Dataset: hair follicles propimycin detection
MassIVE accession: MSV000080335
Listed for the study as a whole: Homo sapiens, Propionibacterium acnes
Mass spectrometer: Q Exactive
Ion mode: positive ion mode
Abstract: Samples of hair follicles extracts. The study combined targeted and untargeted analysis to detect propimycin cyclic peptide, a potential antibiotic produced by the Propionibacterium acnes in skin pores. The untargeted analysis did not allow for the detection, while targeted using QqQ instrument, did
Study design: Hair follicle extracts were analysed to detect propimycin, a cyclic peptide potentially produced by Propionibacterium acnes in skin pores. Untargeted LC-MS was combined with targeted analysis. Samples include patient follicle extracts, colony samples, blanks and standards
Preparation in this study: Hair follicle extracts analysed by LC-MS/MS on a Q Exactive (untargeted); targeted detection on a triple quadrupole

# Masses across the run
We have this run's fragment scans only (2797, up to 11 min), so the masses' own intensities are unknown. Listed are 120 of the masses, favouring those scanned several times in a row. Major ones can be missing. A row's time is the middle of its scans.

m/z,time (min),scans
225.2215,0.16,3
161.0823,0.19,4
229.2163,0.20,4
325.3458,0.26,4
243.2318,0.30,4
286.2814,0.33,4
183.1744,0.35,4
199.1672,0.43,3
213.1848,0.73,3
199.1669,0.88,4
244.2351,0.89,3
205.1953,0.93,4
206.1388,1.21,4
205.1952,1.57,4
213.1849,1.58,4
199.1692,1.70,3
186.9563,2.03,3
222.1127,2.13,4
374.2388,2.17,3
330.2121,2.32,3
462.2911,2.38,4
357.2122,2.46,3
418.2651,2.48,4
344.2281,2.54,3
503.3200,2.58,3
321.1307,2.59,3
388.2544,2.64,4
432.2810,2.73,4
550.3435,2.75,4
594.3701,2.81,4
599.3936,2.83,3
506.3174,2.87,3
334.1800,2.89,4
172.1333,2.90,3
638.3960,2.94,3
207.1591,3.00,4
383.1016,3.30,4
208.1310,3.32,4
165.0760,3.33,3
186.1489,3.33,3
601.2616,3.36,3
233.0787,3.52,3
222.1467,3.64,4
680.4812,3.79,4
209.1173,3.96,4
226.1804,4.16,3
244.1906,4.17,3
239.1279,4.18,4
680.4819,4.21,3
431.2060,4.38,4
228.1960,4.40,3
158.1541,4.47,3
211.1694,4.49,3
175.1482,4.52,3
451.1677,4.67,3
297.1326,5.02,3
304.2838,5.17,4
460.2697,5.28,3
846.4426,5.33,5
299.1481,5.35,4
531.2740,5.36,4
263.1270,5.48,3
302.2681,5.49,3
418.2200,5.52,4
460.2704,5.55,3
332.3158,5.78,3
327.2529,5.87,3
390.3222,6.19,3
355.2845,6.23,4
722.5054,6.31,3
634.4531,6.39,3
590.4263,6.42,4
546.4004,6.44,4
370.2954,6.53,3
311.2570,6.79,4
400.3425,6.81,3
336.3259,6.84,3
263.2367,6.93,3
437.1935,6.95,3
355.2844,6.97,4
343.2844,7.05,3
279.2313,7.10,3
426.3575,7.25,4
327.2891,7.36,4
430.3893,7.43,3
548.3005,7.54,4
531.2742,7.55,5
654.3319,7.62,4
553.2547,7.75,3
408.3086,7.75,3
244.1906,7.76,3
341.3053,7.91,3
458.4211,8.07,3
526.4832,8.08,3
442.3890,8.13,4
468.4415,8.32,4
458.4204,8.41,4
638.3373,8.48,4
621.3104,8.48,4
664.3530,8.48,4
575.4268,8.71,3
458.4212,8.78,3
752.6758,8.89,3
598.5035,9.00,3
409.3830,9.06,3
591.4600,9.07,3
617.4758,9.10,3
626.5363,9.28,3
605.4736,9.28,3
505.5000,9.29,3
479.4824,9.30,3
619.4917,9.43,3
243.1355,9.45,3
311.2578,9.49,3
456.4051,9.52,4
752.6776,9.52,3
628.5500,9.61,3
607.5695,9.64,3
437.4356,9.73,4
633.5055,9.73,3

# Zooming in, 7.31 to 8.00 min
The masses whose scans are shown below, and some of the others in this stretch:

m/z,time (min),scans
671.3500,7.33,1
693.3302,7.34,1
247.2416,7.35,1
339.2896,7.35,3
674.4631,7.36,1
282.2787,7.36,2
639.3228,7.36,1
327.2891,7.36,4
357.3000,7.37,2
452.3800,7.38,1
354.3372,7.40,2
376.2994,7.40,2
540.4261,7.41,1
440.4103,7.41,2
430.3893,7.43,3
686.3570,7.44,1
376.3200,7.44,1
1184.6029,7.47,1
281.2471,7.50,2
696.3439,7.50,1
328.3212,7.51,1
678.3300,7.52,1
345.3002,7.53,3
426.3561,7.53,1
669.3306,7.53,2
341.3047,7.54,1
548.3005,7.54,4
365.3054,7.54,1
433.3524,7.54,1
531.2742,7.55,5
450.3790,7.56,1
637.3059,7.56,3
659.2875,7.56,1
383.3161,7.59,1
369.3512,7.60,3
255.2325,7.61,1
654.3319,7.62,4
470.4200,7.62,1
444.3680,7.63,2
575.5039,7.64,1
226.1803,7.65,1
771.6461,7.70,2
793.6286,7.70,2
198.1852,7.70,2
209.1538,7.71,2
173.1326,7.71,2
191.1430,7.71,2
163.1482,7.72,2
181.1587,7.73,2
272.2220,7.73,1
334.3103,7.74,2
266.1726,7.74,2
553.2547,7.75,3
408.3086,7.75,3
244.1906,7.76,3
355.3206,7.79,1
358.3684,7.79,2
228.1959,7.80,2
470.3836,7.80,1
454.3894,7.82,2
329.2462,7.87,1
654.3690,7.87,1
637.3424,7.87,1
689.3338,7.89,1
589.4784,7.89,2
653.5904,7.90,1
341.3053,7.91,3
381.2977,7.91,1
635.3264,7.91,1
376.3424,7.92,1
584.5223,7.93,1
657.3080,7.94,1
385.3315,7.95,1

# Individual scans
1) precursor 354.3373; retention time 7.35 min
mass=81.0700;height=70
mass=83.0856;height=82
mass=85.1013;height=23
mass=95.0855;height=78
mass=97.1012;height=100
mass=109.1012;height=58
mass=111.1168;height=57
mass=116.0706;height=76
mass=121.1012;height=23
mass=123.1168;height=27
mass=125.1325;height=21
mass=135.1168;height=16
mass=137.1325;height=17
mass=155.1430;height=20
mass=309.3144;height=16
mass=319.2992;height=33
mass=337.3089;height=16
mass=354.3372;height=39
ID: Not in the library, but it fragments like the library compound (NCCCCCCCCCCCCCCCC(=O)C1CCCCC1) offset by +15.9949 = +O. So [M+H]+ of C22H43NO2. The scaffold is a hypothesis.
Peak formulas, by exact mass:
  354.3372 = C22H44NO2+ precursor
  337.3089 = C22H41O2+ loss of NH3
  319.2992 = C22H39O+ loss of H2O + NH3
  125.1325 = C9H17+
  116.0706 = C5H10NO2+
  111.1168 = C8H15+
  109.1012 = C8H13+
  97.1012 = C7H13+
  95.0855 = C7H11+
  85.1013 = C6H13+
  83.0856 = C6H11+
  81.0700 = C6H9+

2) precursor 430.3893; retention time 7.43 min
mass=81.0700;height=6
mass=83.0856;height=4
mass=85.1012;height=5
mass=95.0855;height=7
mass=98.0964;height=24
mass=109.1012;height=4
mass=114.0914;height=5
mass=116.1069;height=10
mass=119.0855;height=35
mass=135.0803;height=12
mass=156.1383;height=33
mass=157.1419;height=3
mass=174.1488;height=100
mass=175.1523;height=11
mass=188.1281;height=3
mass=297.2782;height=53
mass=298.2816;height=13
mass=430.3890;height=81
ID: Likely formula C25H51NO4 ([M+H]+, ion C25H52NO4+). Class: Fatty Acyls.
Peak formulas, by exact mass:
  430.3890 = C25H52NO4+ precursor
  297.2782 = C19H37O2+
  174.1488 = C9H20NO2+
  156.1383 = C9H18NO+
  135.0803 = C9H11O+
  119.0855 = C9H11+
  116.1069 = C6H14NO+
  114.0914 = C6H12NO+
  98.0964 = C6H12N+
  95.0855 = C7H11+
  85.1012 = C6H13+
  81.0700 = C6H9+
Chance of each structure for C25H51NO4 [M+H]+:
  CCCCCCCCCCCCCCCC(=O)OC(C)CN(CC(C)O)CC(C)O (in silico): 0.19
  not listed: 0.81

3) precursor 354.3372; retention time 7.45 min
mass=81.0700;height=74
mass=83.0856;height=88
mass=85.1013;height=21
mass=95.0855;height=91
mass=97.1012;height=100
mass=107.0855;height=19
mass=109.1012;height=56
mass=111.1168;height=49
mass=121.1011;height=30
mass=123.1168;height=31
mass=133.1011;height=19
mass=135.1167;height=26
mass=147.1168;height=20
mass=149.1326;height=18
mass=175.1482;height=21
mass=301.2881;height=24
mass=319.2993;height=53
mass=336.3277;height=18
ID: Composition C22H44NO2+; not identified further.
Peak formulas, by exact mass:
  336.3277 = C22H42NO+ loss of H2O
  319.2993 = C22H39O+ loss of H2O + NH3
  301.2881 = C22H37+ loss of 2 H2O + NH3
  175.1482 = C13H19+
  149.1326 = C11H17+
  147.1168 = C11H15+
  133.1011 = C10H13+
  111.1168 = C8H15+
  109.1012 = C8H13+
  107.0855 = C8H11+
  97.1012 = C7H13+
  95.0855 = C7H11+
  85.1013 = C6H13+
  83.0856 = C6H11+
  81.0700 = C6H9+

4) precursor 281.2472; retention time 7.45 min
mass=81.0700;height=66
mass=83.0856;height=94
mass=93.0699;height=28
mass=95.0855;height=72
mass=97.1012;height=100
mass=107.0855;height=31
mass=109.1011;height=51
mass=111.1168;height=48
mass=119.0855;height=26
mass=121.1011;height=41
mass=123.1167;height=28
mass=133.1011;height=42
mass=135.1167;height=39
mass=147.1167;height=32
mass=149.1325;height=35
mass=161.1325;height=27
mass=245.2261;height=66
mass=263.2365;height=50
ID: Likely formula C18H32O2 ([M+H]+, ion C18H33O2+). Class: Fatty Acyls.
Peak formulas, by exact mass:
  263.2365 = C18H31O+ loss of H2O
  245.2261 = C18H29+ loss of 2 H2O
  149.1325 = C11H17+
  147.1167 = C11H15+
  133.1011 = C10H13+
  119.0855 = C9H11+
  111.1168 = C8H15+
  109.1011 = C8H13+
  107.0855 = C8H11+
  97.1012 = C7H13+
  95.0855 = C7H11+
  93.0699 = C7H9+
  83.0856 = C6H11+
  81.0700 = C6H9+

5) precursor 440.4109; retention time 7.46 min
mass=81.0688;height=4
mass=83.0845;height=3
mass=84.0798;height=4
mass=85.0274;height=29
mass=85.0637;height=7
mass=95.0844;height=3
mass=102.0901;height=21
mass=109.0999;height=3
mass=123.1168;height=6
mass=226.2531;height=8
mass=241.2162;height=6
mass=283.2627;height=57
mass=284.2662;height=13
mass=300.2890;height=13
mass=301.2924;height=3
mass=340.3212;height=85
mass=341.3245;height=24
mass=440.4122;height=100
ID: Likely formula C27H53NO3 ([M+H]+, ion C27H54NO3+).
Peak formulas, by exact mass:
  440.4122 = C27H54NO3+ precursor
  340.3212 = C21H42NO2+
  300.2890 = C18H38NO2+
  283.2627 = C18H35O2+
  241.2162 = C15H29O2+
  226.2531 = C15H32N+
Chance of each structure for C27H53NO3 [M+H]+:
  CCCCCCCCCCCCCCCC(=O)OCCN1C(C)(C)CC(O)CC1(C)C (in silico): 0.20
  not listed: 0.80

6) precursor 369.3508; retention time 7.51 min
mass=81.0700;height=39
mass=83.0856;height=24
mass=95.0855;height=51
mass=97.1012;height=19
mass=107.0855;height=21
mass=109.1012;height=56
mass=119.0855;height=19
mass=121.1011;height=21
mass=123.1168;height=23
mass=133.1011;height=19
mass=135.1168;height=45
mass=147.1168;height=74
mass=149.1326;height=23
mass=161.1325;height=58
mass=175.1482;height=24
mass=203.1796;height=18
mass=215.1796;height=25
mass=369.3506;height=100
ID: Composition C27H45+; not identified further. Class: Steroids and steroid derivatives.
Peak formulas, by exact mass:
  369.3506 = C27H45+ precursor
  215.1796 = C16H23+
  203.1796 = C15H23+
  175.1482 = C13H19+
  161.1325 = C12H17+
  149.1326 = C11H17+
  147.1168 = C11H15+
  133.1011 = C10H13+
  119.0855 = C9H11+
  109.1012 = C8H13+
  107.0855 = C8H11+
  97.1012 = C7H13+
  95.0855 = C7H11+
  83.0856 = C6H11+
  81.0700 = C6H9+

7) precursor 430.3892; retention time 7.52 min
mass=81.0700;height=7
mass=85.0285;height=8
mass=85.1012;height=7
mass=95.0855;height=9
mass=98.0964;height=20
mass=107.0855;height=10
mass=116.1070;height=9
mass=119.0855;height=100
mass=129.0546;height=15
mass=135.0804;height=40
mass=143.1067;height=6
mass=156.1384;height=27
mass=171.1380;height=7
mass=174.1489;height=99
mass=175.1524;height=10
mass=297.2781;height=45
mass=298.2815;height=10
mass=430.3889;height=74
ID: Tentative composition C25H52NO4+.
Peak formulas, by exact mass:
  430.3889 = C25H52NO4+ precursor
  297.2781 = C19H37O2+
  174.1489 = C9H20NO2+
  171.1380 = C10H19O2+
  156.1384 = C9H18NO+
  143.1067 = C8H15O2+
  135.0804 = C9H11O+
  129.0546 = C6H9O3+
  119.0855 = C9H11+
  116.1070 = C6H14NO+
  107.0855 = C8H11+
  98.0964 = C6H12N+
  95.0855 = C7H11+
  85.1012 = C6H13+
  85.0285 = C4H5O2+
  81.0700 = C6H9+
Chance of each structure for C25H51NO4 [M+H]+:
  CCCCCCCCCCCCCCCC(=O)OC(C)CN(CC(C)O)CC(C)O (in silico): 0.17
  not listed: 0.83

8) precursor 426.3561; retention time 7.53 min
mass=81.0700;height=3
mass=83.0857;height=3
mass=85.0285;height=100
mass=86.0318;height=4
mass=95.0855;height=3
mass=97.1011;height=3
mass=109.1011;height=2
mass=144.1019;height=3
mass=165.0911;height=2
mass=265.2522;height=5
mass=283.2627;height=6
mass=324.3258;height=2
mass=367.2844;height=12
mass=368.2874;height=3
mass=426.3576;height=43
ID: Composition C25H48NO4+; not identified further. Class: Fatty Acyls.
Peak formulas, by exact mass:
  426.3576 = C25H48NO4+ precursor
  367.2844 = C22H39O4+ loss of C3H9N
  283.2627 = C18H35O2+
  265.2522 = C18H33O+
  85.0285 = C4H5O2+

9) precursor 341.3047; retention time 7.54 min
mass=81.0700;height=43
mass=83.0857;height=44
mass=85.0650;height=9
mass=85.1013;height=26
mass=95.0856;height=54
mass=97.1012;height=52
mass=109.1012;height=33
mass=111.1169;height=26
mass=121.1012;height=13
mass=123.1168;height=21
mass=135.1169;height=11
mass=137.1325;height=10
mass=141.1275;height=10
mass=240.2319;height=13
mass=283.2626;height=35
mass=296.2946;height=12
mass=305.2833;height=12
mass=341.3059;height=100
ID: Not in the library, but it fragments like Lactobacillic acid (CCCCCCC1CC1CCCCCCCCCC(=O)O) offset by +44.0262 = +C2H4O. So [M+H]+ of C21H40O3. The formula is firmer than the structure.
Peak formulas, by exact mass:
  341.3059 = C21H41O3+ precursor
  305.2833 = C21H37O+ loss of 2 H2O
  141.1275 = C9H17O+
  137.1325 = C10H17+
  111.1169 = C8H15+
  109.1012 = C8H13+
  97.1012 = C7H13+
  95.0856 = C7H11+
  85.1013 = C6H13+
  85.0650 = C5H9O+
  83.0857 = C6H11+
  81.0700 = C6H9+

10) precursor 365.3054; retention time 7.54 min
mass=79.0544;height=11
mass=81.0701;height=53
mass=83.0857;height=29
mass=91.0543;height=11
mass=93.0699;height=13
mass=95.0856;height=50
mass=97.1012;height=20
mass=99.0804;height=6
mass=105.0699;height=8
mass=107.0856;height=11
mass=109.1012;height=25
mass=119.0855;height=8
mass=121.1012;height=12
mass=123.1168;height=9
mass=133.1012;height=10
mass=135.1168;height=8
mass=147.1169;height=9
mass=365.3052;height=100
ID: Composition C23H41O3+; not identified further.
Peak formulas, by exact mass:
  365.3052 = C23H41O3+ precursor
  147.1169 = C11H15+
  133.1012 = C10H13+
  119.0855 = C9H11+
  109.1012 = C8H13+
  107.0856 = C8H11+
  105.0699 = C8H9+
  99.0804 = C6H11O+
  97.1012 = C7H13+
  95.0856 = C7H11+
  93.0699 = C7H9+
  91.0543 = C7H7+
  83.0857 = C6H11+
  81.0701 = C6H9+
  79.0544 = C6H7+

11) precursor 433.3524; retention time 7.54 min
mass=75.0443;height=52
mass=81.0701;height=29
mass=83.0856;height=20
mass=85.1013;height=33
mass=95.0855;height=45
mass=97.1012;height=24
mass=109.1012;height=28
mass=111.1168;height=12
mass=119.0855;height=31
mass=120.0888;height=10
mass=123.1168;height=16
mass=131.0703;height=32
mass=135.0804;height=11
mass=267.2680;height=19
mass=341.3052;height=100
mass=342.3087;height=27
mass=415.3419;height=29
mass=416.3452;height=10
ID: Tentatively 3-(2,3-Dihydroxypropoxy)-2-hydroxypropyl stearate, CCCCCCCCCCCCCCCCCC(=O)OCC(O)COCC(O)CO or a related isomer (C24H48O6, [M+H]+). Class: Glycerolipids.
Peak formulas, by exact mass:
  415.3419 = C24H47O5+ loss of H2O
  341.3052 = C21H41O3+ loss of C3H8O3
  267.2680 = C18H35O+
  135.0804 = C9H11O+
  131.0703 = C6H11O3+
  119.0855 = C9H11+
  111.1168 = C8H15+
  109.1012 = C8H13+
  97.1012 = C7H13+
  95.0855 = C7H11+
  85.1013 = C6H13+
  83.0856 = C6H11+
  81.0701 = C6H9+
  75.0443 = C3H7O2+

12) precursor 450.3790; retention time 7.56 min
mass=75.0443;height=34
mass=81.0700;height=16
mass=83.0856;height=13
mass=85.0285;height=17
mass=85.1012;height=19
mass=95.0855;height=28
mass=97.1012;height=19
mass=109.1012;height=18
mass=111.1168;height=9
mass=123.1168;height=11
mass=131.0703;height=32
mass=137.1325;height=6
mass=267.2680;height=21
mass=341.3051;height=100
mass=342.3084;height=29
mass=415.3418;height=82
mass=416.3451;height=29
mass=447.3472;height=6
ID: Elutes with scan 11, and the two masses fit one molecule, C24H48O6, as [M+H]+ there and [M+NH4]+ here. The ion is then C24H52NO6+.
Peak formulas, by exact mass:
  415.3418 = C24H47O5+ loss of H2O + NH3
  341.3051 = C21H41O3+
  137.1325 = C10H17+
  131.0703 = C6H11O3+
  111.1168 = C8H15+
  109.1012 = C8H13+
  97.1012 = C7H13+
  95.0855 = C7H11+
  85.1012 = C6H13+
  85.0285 = C4H5O2+
  83.0856 = C6H11+
  81.0700 = C6H9+
  75.0443 = C3H7O2+
Chance of each structure for C24H48O6 [M+NH4]+:
  3-(2,3-Dihydroxypropoxy)-2-hydroxypropyl stearate, CCCCCCCCCCCCCCCCCC(=O)OCC(O)COCC(O)CO: 0.49
  CCCCCCCCCCCCCCCCCC(=O)OC(CO)COCC(O)CO: 0.09
  CC(C)CCCCCCCCCCCCCCC(=O)OCC(O)COCC(O)CO: 0.07
  [2-(2,3-dihydroxypropoxy)-3-hydroxypropyl] octadecanoate, CCCCCCCCCCCCCCCCCC(=O)OCC(CO)OCC(O)CO: 0.04
  not listed: 0.31

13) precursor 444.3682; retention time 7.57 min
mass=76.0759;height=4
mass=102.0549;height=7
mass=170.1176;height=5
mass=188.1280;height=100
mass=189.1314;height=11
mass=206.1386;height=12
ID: Likely formula C25H49NO5 ([M+H]+, ion C25H50NO5+). Class: Fatty Acyls.
Peak formulas, by exact mass:
  206.1386 = C9H20NO4+
  188.1280 = C9H18NO3+
  170.1176 = C9H16NO2+
  102.0549 = C4H8NO2+
  76.0759 = C3H10NO+
Chance of each structure for C25H49NO5 [M+H]+:
  CCCCCCCCCCCCCCCC(=O)OCCCNC(=O)C(O)C(C)(C)CO (in silico): 0.21
  CCCCCCCCCCCCCCCC(=O)OCC(C)(C)C(O)C(=O)NCCCO: 0.06
  not listed: 0.73

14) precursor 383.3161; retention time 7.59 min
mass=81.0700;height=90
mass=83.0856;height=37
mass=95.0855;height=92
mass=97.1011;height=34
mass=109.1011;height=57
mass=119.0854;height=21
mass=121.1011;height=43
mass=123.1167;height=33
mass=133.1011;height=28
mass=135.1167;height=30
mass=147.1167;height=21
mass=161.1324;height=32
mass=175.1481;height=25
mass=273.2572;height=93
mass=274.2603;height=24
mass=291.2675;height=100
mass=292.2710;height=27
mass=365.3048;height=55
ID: A weak lead: MG 20:2, C23H42O4, [M+H]+.
Peak formulas, by exact mass:
  365.3048 = C23H41O3+ loss of H2O
  291.2675 = C20H35O+ loss of C3H8O3
  273.2572 = C20H33+
  175.1481 = C13H19+
  161.1324 = C12H17+
  147.1167 = C11H15+
  133.1011 = C10H13+
  119.0854 = C9H11+
  109.1011 = C8H13+
  97.1011 = C7H13+
  95.0855 = C7H11+
  83.0856 = C6H11+
  81.0700 = C6H9+

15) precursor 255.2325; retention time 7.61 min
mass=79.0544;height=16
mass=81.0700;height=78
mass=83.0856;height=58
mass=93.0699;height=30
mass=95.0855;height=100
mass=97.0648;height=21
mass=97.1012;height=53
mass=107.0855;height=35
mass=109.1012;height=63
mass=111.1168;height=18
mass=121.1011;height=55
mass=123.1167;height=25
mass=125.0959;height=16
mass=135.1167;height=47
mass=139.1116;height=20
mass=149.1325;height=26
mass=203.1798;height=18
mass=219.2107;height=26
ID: Composition C16H31O2+; not identified further.
Peak formulas, by exact mass:
  219.2107 = C16H27+ loss of 2 H2O
  203.1798 = C15H23+
  139.1116 = C9H15O+
  125.0959 = C8H13O+
  111.1168 = C8H15+
  109.1012 = C8H13+
  107.0855 = C8H11+
  97.1012 = C7H13+
  97.0648 = C6H9O+
  95.0855 = C7H11+
  93.0699 = C7H9+
  83.0856 = C6H11+
  81.0700 = C6H9+
  79.0544 = C6H7+

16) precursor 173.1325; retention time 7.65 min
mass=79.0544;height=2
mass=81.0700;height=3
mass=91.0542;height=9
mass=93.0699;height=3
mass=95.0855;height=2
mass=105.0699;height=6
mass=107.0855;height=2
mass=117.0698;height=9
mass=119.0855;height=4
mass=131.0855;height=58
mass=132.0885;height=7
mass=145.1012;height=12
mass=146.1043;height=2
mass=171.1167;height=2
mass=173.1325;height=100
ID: Composition C13H17+; not identified further.
Peak formulas, by exact mass:
  173.1325 = C13H17+ precursor
  145.1012 = C11H13+ loss of C2H4
  131.0855 = C10H11+ loss of C3H6
  119.0855 = C9H11+ loss of C4H6
  117.0698 = C9H9+ loss of C4H8
  105.0699 = C8H9+ loss of C5H8
  93.0699 = C7H9+ loss of C6H8
  91.0542 = C7H7+ loss of C6H10
  81.0700 = C6H9+ loss of C7H8
  79.0544 = C6H7+ loss of C7H10

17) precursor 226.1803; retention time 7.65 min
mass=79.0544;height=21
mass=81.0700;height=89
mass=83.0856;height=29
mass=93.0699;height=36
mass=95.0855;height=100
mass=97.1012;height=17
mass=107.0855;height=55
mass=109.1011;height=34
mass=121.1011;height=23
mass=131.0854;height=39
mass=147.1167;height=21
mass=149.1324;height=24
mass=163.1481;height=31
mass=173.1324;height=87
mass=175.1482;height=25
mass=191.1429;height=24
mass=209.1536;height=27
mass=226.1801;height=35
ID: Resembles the [M+H-H2O]+ spectrum of Brassylic acid (O=C(O)CCCCCCCCCCCC(=O)O, m/z 227.1642); the precursor differs by +HN -O. Ion formula C13H24NO2+. Suggests O replaced by NH (such as acid to amide). The formula is firmer than the structure.
Peak formulas, by exact mass:
  226.1801 = C13H24NO2+ precursor
  209.1536 = C13H21O2+ loss of NH3
  191.1429 = C13H19O+ loss of H2O + NH3
  173.1324 = C13H17+ loss of 2 H2O + NH3
  163.1481 = C12H19+ loss of CH5NO2
  149.1324 = C11H17+ loss of C2H7NO2
  147.1167 = C11H15+
  131.0854 = C10H11+
  109.1011 = C8H13+
  107.0855 = C8H11+
  97.1012 = C7H13+
  95.0855 = C7H11+
  93.0699 = C7H9+
  83.0856 = C6H11+
  81.0700 = C6H9+
  79.0544 = C6H7+

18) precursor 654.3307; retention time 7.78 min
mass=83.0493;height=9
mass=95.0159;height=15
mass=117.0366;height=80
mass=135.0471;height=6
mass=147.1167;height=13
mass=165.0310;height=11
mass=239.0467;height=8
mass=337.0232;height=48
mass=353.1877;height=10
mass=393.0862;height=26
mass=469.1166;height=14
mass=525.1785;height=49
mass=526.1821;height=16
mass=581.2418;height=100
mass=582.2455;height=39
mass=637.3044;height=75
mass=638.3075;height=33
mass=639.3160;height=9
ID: Tentatively CC(C)(C)c1ccc(OP2(=O)OCC3(CO2)COP(=O)(Oc2ccc(C(C)(C)C)cc2C(C)(C)C)OC3)c(C(C)(C)C)c1 (C33H50O8P2, [M+NH4]+). A better scan would help confirm this.
Peak formulas, by exact mass:
  637.3044 = C33H51O8P2+ loss of NH3
  581.2418 = C29H43O8P2+ loss of C4H11N
  525.1785 = C25H35O8P2+
  469.1166 = C21H27O8P2+
  393.0862 = C15H23O8P2+
  353.1877 = C19H30O4P+
  337.0232 = C11H15O8P2+
  239.0467 = C11H12O4P+
  165.0310 = C5H10O4P+
  147.1167 = C11H15+
  83.0493 = C5H7O+
Chance of each structure for C33H50O8P2 [M+NH4]+:
  CC(C)(C)c1ccc(OP2(=O)OCC3(CO2)COP(=O)(Oc2ccc(C(C)(C)C)cc2C(C)(C)C)OC3)c(C(C)(C)C)c1: 0.60
  not listed: 0.40

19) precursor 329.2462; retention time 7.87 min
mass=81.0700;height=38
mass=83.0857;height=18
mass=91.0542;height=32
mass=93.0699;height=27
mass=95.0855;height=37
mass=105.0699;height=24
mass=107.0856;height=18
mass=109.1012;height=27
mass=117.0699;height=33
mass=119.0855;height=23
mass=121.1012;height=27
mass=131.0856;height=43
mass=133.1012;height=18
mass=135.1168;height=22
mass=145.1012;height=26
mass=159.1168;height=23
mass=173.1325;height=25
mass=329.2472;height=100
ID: Likely the lipid FA 22:5;O (C22H34O3, [M+H-H2O]+).
Peak formulas, by exact mass:
  329.2472 = C22H33O2+ precursor
  173.1325 = C13H17+
  159.1168 = C12H15+
  145.1012 = C11H13+
  133.1012 = C10H13+
  131.0856 = C10H11+
  119.0855 = C9H11+
  117.0699 = C9H9+
  109.1012 = C8H13+
  107.0856 = C8H11+
  105.0699 = C8H9+
  95.0855 = C7H11+
  93.0699 = C7H9+
  91.0542 = C7H7+
  83.0857 = C6H11+
  81.0700 = C6H9+

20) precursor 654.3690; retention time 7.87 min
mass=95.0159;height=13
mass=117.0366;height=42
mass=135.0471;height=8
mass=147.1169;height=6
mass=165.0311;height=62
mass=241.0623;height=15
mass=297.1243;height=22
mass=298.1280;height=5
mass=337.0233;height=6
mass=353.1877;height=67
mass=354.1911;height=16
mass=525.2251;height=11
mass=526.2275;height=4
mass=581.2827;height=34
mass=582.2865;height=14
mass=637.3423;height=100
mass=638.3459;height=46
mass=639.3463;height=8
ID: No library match. No confident formula. Neutral losses: NH3 to 637.3423. Small ions: 147.1169 C11H15+.

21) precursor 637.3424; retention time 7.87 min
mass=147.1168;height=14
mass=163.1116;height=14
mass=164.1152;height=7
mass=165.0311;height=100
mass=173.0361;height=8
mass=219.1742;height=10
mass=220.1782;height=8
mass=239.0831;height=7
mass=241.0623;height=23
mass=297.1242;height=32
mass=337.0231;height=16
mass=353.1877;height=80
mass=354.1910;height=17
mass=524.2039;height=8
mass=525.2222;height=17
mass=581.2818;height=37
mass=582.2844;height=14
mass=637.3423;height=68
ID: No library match. No confident formula. Neutral losses: C4H8 to 581.2818. Small ions: 147.1168 C11H15+.

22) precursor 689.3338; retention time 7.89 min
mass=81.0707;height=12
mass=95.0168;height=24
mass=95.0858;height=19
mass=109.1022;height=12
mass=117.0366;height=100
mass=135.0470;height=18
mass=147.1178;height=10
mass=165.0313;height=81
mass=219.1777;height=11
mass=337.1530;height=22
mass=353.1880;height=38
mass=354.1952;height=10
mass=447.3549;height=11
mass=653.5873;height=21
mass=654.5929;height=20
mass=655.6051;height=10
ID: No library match. No confident formula. Small ions: 95.0858 C7H11+, 81.0707 C6H9+.

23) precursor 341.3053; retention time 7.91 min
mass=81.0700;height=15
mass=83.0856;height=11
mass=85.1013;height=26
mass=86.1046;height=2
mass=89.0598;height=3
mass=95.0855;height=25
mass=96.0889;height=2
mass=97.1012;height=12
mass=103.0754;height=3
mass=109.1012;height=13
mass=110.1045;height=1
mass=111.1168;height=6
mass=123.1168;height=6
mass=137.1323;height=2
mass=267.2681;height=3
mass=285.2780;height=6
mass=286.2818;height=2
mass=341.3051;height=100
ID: A weak lead: MG 18:0, C21H42O4, [M+H-H2O]+.
Peak formulas, by exact mass:
  341.3051 = C21H41O3+ precursor
  285.2780 = C18H37O2+ loss of C3H4O
  267.2681 = C18H35O+ loss of C3H6O2
  137.1323 = C10H17+
  111.1168 = C8H15+
  109.1012 = C8H13+
  103.0754 = C5H11O2+
  97.1012 = C7H13+
  95.0855 = C7H11+
  85.1013 = C6H13+
  83.0856 = C6H11+
  81.0700 = C6H9+

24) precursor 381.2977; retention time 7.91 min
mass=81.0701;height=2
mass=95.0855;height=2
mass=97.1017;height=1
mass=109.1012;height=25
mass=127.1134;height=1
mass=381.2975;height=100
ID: Tentative composition C21H42NaO4+. A better scan would help confirm this.
Peak formulas, by exact mass:
  381.2975 = C21H42NaO4+ precursor
  109.1012 = C8H13+
  95.0855 = C7H11+
  81.0701 = C6H9+

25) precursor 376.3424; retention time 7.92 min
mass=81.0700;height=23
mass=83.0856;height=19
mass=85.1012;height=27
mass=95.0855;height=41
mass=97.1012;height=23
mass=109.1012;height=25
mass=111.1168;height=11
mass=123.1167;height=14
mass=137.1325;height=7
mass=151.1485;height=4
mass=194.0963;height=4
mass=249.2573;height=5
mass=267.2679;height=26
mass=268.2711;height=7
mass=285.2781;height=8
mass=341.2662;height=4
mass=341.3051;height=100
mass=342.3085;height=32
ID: Elutes with scan 23, and the two masses fit one molecule, C21H42O4, as [M+H-H2O]+ there and [M+NH4]+ here. Likely the lipid MG 18:0 (C21H42O4, [M+NH4]+).
Peak formulas, by exact mass:
  341.3051 = C21H41O3+ loss of H2O + NH3
  285.2781 = C18H37O2+ loss of C3H9NO2
  267.2679 = C18H35O+
  249.2573 = C18H33+
  137.1325 = C10H17+
  111.1168 = C8H15+
  109.1012 = C8H13+
  97.1012 = C7H13+
  95.0855 = C7H11+
  85.1012 = C6H13+
  83.0856 = C6H11+
  81.0700 = C6H9+

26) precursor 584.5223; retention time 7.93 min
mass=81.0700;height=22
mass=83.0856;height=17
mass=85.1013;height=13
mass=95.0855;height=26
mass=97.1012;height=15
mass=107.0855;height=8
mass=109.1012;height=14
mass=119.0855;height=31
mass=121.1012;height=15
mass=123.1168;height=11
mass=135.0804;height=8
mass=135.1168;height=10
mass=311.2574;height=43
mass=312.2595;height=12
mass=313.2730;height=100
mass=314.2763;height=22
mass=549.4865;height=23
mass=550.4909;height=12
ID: diacylglycerol; DG 16:0_16:1; C35H66O5; [M+NH4]+. Double-bond positions are not determined.
Peak formulas, by exact mass:
  549.4865 = C35H65O4+ loss of H2O + NH3
  313.2730 = C19H37O3+
  311.2574 = C19H35O3+
  135.0804 = C9H11O+
  119.0855 = C9H11+
  109.1012 = C8H13+
  107.0855 = C8H11+
  97.1012 = C7H13+
  95.0855 = C7H11+
  85.1013 = C6H13+
  83.0856 = C6H11+
  81.0700 = C6H9+

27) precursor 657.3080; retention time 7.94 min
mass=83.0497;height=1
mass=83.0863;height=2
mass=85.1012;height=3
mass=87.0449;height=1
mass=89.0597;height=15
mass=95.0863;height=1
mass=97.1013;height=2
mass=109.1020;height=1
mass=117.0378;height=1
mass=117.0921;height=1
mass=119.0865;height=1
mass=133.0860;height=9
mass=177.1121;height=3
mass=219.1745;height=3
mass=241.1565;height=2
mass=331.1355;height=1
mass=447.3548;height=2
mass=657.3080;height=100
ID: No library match. No confident formula. Small ions: 119.0865 C9H11+, 109.1020 C8H13+, 97.1013 C7H13+, 95.0863 C7H11+, 89.0597 C4H9O2+, 87.0449 C4H7O2+, 85.1012 C6H13+, 83.0863 C6H11+, 83.0497 C5H7O+.

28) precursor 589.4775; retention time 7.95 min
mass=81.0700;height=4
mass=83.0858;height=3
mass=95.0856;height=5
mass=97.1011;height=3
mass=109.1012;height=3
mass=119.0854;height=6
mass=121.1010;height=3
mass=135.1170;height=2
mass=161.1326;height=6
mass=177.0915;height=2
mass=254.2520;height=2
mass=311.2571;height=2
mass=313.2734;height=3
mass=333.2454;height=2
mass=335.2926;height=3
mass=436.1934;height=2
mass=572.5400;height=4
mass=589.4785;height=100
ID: Appears at about the same time as scan 26, and together they fit one molecule, C35H66O5, as [M+NH4]+ there and [M+Na]+ here. So this ion is probably C35H66NaO5+.
Peak formulas, by exact mass:
  589.4785 = C35H66NaO5+ precursor
  313.2734 = C19H37O3+
  177.0915 = C11H13O2+
  161.1326 = C12H17+
  119.0854 = C9H11+
  109.1012 = C8H13+
  97.1011 = C7H13+
  95.0856 = C7H11+
  83.0858 = C6H11+
  81.0700 = C6H9+

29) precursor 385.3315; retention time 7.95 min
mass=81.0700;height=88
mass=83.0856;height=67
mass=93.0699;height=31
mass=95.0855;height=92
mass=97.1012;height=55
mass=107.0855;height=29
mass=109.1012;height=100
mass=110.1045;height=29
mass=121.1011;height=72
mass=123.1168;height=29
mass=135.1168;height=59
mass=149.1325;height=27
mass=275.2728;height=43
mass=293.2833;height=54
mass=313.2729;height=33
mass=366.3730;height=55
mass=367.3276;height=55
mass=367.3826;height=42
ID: Likely the lipid MG 20:1 (C23H44O4, [M+H]+).
Peak formulas, by exact mass:
  313.2729 = C19H37O3+ loss of C4H8O
  293.2833 = C20H37O+ loss of C3H8O3
  275.2728 = C20H35+
  149.1325 = C11H17+
  109.1012 = C8H13+
  107.0855 = C8H11+
  97.1012 = C7H13+
  95.0855 = C7H11+
  93.0699 = C7H9+
  83.0856 = C6H11+
  81.0700 = C6H9+

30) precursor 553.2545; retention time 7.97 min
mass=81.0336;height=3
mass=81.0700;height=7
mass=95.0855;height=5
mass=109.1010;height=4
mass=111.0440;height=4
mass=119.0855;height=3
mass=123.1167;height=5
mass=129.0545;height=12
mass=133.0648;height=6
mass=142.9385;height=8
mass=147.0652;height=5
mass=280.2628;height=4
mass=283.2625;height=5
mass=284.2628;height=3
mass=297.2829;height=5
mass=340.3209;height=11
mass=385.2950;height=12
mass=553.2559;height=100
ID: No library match. No confident formula. Small ions: 119.0855 C9H11+, 109.1010 C8H13+, 95.0855 C7H11+, 81.0700 C6H9+, 81.0336 C5H5O+.

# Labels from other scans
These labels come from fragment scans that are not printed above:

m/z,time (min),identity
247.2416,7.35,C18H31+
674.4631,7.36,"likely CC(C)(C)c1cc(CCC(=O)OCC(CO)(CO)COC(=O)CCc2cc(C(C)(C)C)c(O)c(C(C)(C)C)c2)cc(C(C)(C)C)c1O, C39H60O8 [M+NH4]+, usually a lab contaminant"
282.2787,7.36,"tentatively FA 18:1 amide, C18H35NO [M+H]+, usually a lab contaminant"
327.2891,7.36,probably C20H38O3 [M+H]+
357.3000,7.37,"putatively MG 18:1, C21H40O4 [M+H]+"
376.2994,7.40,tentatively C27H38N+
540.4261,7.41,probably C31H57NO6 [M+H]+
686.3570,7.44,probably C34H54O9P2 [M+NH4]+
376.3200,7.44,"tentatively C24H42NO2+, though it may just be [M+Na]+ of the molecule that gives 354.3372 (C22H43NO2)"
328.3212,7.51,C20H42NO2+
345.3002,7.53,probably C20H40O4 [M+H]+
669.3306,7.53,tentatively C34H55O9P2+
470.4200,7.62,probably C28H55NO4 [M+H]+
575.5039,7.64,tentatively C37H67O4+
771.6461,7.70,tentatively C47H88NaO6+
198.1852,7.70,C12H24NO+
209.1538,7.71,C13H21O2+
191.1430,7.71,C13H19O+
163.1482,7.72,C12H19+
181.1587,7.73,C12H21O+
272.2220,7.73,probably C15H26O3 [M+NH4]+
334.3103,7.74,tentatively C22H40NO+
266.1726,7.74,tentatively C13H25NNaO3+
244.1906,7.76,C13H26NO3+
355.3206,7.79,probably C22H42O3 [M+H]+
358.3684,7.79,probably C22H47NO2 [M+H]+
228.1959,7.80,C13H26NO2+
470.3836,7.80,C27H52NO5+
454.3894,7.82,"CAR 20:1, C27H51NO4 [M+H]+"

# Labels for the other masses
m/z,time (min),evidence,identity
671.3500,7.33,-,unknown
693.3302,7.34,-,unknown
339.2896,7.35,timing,probably [M+H-H2O]+ of the molecule that gives 357.3000 (putatively MG 18:1)
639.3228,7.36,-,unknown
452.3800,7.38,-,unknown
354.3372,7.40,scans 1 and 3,probably C22H43NO2 [M+H]+
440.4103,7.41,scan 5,probably C27H53NO3 [M+H]+
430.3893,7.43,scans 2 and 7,probably C25H51NO4 [M+H]+
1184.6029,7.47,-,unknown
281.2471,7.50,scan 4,probably C18H32O2 [M+H]+
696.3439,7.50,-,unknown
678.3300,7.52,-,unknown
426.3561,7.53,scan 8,C25H48NO4+
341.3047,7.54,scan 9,probably C21H40O3 [M+H]+
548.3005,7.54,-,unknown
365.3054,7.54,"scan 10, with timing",probably [M+H-H2O]+ of the molecule that gives 383.3161 (tentatively MG 20:2)
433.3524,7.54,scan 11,"tentatively 3-(2,3-Dihydroxypropoxy)-2-hydroxypropyl stearate or an isomer, C24H48O6 [M+H]+, usually a lab contaminant"
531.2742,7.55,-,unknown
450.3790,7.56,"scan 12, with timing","probably [M+NH4]+ of the molecule that gives 433.3524 (C24H48O6), usually a lab contaminant"
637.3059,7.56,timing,"probably [M+H]+ of the molecule that gives 654.3319 (C33H50O8P2), usually a lab contaminant"
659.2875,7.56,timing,"probably [M+Na]+ of the molecule that gives 654.3319 (C33H50O8P2), usually a lab contaminant"
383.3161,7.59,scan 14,"tentatively MG 20:2, C23H42O4 [M+H]+"
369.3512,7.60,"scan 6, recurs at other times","C27H45+ (perhaps background, or a peak's tail)"
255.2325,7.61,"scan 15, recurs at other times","C16H31O2+ (perhaps background, or a peak's tail)"
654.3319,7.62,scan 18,"tentatively CC(C)(C)c1ccc(OP2(=O)OCC3(CO2)COP(=O)(Oc2ccc(C(C)(C)C)cc2C(C)(C)C)OC3)c(C(C)(C)C)c1, C33H50O8P2 [M+NH4]+, usually a lab contaminant"
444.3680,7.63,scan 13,probably C25H49NO5 [M+H]+
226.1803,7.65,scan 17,C13H24NO2+
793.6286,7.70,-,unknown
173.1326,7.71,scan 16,C13H17+
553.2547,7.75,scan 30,unknown
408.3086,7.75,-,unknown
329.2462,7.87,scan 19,"likely FA 22:5;O, C22H34O3 [M+H-H2O]+"
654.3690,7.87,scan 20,unknown
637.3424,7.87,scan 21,unknown
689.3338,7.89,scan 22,unknown
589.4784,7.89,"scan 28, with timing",probably [M+Na]+ of the molecule that gives 584.5223 (DG 16:0_16:1)
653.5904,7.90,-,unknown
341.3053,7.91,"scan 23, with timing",probably [M+H-H2O]+ of the molecule that gives 376.3424 (likely MG 18:0)
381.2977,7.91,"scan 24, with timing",probably [M+Na]+ of the molecule that gives 376.3424 (likely MG 18:0)
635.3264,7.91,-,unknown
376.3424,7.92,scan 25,"likely MG 18:0, C21H42O4 [M+NH4]+"
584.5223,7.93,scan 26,"DG 16:0_16:1, C35H66O5 [M+NH4]+"
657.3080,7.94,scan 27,unknown
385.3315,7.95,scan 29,"likely MG 20:1, C23H44O4 [M+H]+"

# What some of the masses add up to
- At 7.37 min, 2 masses probably come from one molecule, putatively MG 18:1 (C21H40O4): 357.3000 [M+H]+ and 339.2896 [M+H-H2O]+.
- At 7.54 min, 2 masses probably come from one molecule, tentatively 3-(2,3-Dihydroxypropoxy)-2-hydroxypropyl stearate or an isomer (C24H48O6), usually a lab contaminant: 433.3524 [M+H]+ and 450.3790 [M+NH4]+.
- At 7.59 min, 2 masses probably come from one molecule, tentatively MG 20:2 (C23H42O4): 383.3161 [M+H]+ and 365.3054 [M+H-H2O]+.
- At 7.62 min, 3 masses probably come from one molecule, tentatively CC(C)(C)c1ccc(OP2(=O)OCC3(CO2)COP(=O)(Oc2ccc(C(C)(C)C)cc2C(C)(C)C)OC3)c(C(C)(C)C)c1 (C33H50O8P2), usually a lab contaminant: 654.3319 [M+NH4]+, 637.3059 [M+H]+ and 659.2875 [M+Na]+.
- At 7.92 min, 3 masses probably come from one molecule, likely MG 18:0 (C21H42O4): 376.3424 [M+NH4]+, 381.2977 [M+Na]+ and 341.3053 [M+H-H2O]+.
- At 7.93 min, 2 masses probably come from one molecule, DG 16:0_16:1 (C35H66O5): 584.5223 [M+NH4]+ and 589.4784 [M+Na]+.